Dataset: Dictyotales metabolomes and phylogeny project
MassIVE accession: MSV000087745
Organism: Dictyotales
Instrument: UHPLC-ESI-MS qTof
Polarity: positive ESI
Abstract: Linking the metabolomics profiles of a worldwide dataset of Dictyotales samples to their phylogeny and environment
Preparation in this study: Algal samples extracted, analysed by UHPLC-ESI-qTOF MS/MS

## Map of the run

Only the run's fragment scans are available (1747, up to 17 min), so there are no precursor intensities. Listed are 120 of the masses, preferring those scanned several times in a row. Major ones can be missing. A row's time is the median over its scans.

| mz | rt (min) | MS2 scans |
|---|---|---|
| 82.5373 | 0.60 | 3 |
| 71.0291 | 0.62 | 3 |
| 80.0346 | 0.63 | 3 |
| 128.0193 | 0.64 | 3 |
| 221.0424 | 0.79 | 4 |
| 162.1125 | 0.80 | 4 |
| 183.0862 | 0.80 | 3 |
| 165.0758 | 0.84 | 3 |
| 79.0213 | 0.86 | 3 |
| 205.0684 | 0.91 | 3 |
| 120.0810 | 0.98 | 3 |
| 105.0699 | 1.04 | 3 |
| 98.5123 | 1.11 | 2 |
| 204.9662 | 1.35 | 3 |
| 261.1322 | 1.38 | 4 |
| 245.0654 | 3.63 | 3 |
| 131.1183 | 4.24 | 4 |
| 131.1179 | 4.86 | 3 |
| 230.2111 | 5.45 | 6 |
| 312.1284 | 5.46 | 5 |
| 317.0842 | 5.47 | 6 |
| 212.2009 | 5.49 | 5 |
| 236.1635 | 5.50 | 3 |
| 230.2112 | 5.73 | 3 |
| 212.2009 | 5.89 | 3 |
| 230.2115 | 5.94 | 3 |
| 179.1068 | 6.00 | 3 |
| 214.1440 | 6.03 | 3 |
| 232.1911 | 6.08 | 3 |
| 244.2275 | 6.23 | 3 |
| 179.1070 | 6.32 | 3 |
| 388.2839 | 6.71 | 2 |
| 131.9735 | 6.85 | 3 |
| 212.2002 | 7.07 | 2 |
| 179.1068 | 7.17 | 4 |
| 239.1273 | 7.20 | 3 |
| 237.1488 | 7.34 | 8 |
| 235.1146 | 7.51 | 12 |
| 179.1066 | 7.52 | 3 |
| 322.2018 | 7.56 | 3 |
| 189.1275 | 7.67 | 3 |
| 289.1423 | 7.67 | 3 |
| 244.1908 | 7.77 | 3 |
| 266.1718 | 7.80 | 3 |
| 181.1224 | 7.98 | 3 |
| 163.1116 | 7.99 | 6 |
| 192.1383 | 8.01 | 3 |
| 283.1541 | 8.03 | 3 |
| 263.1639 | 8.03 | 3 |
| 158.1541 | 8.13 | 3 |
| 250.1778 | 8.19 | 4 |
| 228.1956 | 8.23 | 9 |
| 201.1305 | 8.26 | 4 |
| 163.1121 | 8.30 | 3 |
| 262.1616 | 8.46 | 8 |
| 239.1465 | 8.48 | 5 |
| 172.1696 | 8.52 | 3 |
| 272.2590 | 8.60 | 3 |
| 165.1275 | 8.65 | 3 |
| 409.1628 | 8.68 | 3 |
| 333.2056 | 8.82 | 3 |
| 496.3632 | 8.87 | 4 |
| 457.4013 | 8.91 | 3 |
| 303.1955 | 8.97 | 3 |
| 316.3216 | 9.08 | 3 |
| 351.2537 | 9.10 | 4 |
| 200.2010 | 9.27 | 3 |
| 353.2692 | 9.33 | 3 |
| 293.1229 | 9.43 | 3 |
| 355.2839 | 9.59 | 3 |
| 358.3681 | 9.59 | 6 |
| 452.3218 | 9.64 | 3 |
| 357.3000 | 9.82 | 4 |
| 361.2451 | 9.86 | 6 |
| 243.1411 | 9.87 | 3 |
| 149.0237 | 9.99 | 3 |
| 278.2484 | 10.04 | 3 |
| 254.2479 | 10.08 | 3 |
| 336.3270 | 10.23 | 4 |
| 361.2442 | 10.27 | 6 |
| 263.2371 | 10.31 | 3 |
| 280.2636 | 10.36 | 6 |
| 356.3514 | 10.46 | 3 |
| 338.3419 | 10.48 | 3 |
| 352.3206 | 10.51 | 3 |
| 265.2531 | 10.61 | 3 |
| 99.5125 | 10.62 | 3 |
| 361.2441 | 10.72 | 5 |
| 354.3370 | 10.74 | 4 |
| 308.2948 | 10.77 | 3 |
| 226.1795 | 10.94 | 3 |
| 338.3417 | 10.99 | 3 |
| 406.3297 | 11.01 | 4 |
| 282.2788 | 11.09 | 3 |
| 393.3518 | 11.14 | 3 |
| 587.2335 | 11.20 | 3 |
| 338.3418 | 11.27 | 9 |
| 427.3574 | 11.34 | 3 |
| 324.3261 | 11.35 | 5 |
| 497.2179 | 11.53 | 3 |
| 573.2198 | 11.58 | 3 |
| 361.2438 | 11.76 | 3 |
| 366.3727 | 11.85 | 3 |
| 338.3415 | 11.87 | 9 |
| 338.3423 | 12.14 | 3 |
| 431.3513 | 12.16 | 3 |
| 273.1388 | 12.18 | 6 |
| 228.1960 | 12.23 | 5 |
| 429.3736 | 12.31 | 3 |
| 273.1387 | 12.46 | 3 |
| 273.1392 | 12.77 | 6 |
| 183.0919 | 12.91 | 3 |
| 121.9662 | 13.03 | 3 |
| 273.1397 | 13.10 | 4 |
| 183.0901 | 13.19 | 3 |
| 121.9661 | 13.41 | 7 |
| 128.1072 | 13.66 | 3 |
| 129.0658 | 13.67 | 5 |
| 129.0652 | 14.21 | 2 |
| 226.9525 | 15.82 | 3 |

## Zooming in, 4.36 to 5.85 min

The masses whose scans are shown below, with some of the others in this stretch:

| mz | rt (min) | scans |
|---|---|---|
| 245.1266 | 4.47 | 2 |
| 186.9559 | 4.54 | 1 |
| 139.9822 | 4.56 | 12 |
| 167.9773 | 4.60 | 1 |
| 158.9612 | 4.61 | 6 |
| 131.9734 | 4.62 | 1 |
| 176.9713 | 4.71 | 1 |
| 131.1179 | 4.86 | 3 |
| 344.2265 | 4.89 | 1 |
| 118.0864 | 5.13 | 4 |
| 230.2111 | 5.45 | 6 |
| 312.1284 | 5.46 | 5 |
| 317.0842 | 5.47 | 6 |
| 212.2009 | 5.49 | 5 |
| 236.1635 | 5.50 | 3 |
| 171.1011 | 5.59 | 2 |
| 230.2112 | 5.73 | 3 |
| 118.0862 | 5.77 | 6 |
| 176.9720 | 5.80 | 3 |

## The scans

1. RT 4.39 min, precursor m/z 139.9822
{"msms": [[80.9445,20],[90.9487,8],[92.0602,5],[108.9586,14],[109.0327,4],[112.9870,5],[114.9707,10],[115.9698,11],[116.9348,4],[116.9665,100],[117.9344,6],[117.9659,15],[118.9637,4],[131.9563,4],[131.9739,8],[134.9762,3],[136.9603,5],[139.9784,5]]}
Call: Reads as inorganic or metal-containing ion.

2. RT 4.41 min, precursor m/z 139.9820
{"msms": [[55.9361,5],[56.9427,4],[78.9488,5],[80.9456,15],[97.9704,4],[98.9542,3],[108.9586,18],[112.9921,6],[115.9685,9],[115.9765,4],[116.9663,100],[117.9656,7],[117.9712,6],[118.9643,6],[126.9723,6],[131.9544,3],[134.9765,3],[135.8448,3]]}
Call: Reads as inorganic or metal-containing ion.

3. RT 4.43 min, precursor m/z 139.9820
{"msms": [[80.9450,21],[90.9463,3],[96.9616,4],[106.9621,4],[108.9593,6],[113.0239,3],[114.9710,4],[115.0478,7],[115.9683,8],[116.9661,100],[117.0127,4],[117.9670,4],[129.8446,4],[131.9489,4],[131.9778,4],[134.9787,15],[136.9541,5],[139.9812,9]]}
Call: Reads as inorganic or metal-containing ion.

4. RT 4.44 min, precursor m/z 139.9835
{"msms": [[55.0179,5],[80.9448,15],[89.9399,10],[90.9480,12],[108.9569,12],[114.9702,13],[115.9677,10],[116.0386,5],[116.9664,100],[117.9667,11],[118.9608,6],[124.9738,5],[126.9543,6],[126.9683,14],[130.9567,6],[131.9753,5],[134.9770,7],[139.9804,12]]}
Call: Reads as inorganic or metal-containing ion.

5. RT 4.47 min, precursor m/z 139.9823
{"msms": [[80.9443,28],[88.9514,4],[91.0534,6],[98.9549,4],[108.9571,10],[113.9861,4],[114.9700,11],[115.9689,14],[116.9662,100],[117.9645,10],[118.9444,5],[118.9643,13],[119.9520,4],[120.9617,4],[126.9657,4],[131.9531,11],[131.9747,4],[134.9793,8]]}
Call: Reads as inorganic or metal-containing ion.

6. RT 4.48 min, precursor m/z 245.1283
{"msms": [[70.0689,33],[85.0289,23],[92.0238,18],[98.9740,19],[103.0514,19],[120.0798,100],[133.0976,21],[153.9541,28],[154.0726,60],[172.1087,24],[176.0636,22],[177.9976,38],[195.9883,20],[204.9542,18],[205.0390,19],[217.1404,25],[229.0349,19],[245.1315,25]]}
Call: Composition C14H17N2O2+; not identified further. Much of the strong signal is not assigned to this ion.

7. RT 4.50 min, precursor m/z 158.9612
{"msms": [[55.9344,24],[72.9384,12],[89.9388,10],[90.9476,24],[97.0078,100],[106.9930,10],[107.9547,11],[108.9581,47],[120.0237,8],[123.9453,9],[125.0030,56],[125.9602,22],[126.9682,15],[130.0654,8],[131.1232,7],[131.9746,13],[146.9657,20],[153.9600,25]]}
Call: Reads as inorganic or metal-containing ion.

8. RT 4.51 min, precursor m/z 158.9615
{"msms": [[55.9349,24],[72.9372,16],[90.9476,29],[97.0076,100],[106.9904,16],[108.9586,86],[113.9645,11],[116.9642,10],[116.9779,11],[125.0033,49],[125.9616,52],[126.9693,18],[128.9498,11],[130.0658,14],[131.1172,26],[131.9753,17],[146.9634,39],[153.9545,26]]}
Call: Reads as salt cluster ion.

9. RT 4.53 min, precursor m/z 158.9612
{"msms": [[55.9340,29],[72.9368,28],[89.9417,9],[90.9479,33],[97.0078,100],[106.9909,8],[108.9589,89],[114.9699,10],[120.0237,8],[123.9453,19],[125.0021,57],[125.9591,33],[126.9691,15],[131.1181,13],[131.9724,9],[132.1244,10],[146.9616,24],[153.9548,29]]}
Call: Reads as inorganic or metal-containing ion.

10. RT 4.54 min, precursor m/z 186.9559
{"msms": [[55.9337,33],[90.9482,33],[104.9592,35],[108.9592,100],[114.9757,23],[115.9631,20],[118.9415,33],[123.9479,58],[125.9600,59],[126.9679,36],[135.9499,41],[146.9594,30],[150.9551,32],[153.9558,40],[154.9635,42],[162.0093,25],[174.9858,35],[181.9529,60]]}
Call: Reads as inorganic or metal-containing ion.

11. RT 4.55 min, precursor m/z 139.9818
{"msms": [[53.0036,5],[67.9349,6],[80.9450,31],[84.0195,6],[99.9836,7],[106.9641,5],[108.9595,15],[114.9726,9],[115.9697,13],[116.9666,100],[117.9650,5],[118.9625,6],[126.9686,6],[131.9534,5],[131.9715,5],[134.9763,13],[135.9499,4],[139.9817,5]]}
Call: Reads as inorganic or metal-containing ion.

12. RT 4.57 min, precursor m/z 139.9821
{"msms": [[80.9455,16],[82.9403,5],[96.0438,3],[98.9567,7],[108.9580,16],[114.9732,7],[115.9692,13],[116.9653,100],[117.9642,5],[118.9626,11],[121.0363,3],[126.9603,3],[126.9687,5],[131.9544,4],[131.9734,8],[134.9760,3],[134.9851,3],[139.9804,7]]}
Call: Reads as inorganic or metal-containing ion.

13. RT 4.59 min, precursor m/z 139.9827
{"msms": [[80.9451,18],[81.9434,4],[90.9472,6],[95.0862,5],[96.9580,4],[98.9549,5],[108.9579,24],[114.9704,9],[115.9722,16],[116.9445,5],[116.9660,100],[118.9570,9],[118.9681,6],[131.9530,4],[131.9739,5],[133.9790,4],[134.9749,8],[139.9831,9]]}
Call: Reads as inorganic or metal-containing ion.

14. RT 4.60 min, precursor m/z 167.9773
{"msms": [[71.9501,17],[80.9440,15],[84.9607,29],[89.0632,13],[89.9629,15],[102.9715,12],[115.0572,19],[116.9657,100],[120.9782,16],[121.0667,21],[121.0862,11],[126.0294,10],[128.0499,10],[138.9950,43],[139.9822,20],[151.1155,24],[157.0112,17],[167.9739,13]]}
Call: Mass differences fit CO to 139.9822.

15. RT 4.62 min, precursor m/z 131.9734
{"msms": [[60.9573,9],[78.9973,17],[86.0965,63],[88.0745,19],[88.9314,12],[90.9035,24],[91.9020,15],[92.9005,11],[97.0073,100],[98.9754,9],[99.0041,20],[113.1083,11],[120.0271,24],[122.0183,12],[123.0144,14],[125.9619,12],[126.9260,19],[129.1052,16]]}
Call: No confident match or formula.

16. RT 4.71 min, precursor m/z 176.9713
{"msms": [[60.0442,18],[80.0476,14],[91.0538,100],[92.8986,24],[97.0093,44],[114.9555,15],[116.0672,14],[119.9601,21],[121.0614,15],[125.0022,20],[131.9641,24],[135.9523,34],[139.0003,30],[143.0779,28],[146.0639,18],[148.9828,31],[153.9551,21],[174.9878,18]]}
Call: Unassigned.

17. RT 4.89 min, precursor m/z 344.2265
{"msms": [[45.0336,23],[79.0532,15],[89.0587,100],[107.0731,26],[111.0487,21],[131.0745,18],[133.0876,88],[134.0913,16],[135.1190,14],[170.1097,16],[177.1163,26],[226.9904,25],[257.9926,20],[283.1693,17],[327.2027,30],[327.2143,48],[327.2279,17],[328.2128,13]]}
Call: Ion formula probably C14H34NO8+.

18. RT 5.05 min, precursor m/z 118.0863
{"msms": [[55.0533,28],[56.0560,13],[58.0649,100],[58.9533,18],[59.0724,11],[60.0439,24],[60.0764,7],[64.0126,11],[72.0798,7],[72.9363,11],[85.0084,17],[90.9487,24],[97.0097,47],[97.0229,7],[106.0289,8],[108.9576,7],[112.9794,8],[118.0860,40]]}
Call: Composition C5H12NO2+; not identified further.
Assigned peaks:
- 118.0860 precursor
- 60.0439 C2H6NO+ (loss of C3H6O)
- 58.0649 C3H8N+ (loss of C2H4O2)
- 55.0533 C4H7+ (loss of CH5NO2)

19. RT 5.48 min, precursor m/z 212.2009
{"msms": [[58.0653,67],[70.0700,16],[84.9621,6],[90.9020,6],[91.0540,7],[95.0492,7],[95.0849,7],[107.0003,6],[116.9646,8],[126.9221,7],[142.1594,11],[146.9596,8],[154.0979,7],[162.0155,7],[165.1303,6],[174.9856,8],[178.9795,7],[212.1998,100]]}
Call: Composition C13H26NO+; not identified further.
Assigned peaks:
- 212.1998 precursor
- 142.1594 C9H20N+ (loss of C4H6O)
- 95.0849 C7H11+
- 95.0492 C6H7O+
- 91.0540 C7H7+
- 58.0653 C3H8N+

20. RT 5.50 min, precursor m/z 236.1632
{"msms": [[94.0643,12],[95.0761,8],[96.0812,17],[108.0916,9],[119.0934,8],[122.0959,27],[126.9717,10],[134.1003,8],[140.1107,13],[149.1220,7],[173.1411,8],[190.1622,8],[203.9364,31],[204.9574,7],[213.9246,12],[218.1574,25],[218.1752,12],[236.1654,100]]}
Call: Ion formula probably C14H22NO2+.

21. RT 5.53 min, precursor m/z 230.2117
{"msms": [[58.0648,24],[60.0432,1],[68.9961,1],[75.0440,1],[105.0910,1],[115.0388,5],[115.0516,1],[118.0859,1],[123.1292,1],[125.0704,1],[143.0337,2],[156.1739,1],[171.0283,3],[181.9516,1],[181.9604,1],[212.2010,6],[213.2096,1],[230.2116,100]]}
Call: Composition C13H28NO2+; not identified further.
Assigned peaks:
- 230.2116 precursor
- 212.2010 C13H26NO+ (loss of H2O)
- 156.1739 C10H22N+ (loss of C3H6O2)
- 118.0859 C5H12NO2+
- 58.0648 C3H8N+

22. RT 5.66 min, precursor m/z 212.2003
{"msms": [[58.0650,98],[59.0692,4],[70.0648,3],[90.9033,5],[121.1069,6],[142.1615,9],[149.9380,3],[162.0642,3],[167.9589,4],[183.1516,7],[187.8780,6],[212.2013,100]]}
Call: Likely formula C13H25NO ([M+H]+, ion C13H26NO+).
Assigned peaks:
- 212.2013 precursor
- 58.0650 C3H8N+

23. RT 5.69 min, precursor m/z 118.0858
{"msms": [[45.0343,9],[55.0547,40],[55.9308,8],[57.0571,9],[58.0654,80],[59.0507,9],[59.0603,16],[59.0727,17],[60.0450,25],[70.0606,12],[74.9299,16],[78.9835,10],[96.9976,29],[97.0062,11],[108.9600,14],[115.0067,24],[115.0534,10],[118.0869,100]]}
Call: Composition C5H12NO2+; not identified further. Likely class: Carboxylic acids and derivatives.
Assigned peaks:
- 118.0869 precursor
- 60.0450 C2H6NO+ (loss of C3H6O)
- 58.0654 C3H8N+ (loss of C2H4O2)
- 55.0547 C4H7+ (loss of CH5NO2)
- 45.0343 C2H5O+ (loss of C3H7NO)

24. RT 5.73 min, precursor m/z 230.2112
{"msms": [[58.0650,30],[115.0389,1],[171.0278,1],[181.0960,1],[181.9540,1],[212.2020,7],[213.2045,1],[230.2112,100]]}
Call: Composition C13H28NO2+; not identified further.
Assigned peaks:
- 230.2112 precursor
- 212.2020 C13H26NO+ (loss of H2O)
- 58.0650 C3H8N+

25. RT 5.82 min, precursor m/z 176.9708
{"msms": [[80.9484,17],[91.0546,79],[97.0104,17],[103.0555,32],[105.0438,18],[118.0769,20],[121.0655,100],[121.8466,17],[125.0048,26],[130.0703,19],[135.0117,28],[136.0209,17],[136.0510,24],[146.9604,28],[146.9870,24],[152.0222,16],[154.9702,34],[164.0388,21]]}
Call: Ion formula probably CH7O6P2+. Much of the strong signal is not assigned to this ion.

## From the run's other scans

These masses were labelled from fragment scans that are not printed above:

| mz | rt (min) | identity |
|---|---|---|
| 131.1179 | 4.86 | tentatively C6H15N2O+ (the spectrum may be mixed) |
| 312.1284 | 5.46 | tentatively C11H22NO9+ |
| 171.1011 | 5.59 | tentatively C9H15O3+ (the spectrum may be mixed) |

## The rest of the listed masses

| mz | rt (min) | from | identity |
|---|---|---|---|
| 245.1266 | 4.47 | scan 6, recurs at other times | probably C14H17N2O2+ (the spectrum may be mixed) (perhaps background, or a peak's tail) |
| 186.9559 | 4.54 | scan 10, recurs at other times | probably an inorganic or metal-containing ion (perhaps background, or a peak's tail) |
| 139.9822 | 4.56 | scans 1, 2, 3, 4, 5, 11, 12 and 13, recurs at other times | probably an inorganic or metal-containing ion (perhaps background, or a peak's tail) |
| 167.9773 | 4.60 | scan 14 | not assigned |
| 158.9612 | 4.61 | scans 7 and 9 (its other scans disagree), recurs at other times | probably an inorganic or metal-containing ion (perhaps background, or a peak's tail) |
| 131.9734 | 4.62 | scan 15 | not assigned |
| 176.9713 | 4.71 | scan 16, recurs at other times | not assigned (perhaps background, or a peak's tail) |
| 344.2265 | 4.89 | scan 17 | tentatively C14H34NO8+ |
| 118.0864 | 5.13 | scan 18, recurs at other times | C5H12NO2+ (perhaps background, or a peak's tail) |
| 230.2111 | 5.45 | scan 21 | C13H28NO2+ |
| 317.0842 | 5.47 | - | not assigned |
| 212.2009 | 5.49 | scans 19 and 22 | probably C13H25NO [M+H]+ |
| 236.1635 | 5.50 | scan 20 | tentatively C14H22NO2+ |
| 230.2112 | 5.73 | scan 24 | C13H28NO2+ |
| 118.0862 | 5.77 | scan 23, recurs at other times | C5H12NO2+ (perhaps background, or a peak's tail) |
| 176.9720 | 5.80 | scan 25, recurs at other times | tentatively CH7O6P2+ (the spectrum may be mixed) (perhaps background, or a peak's tail) |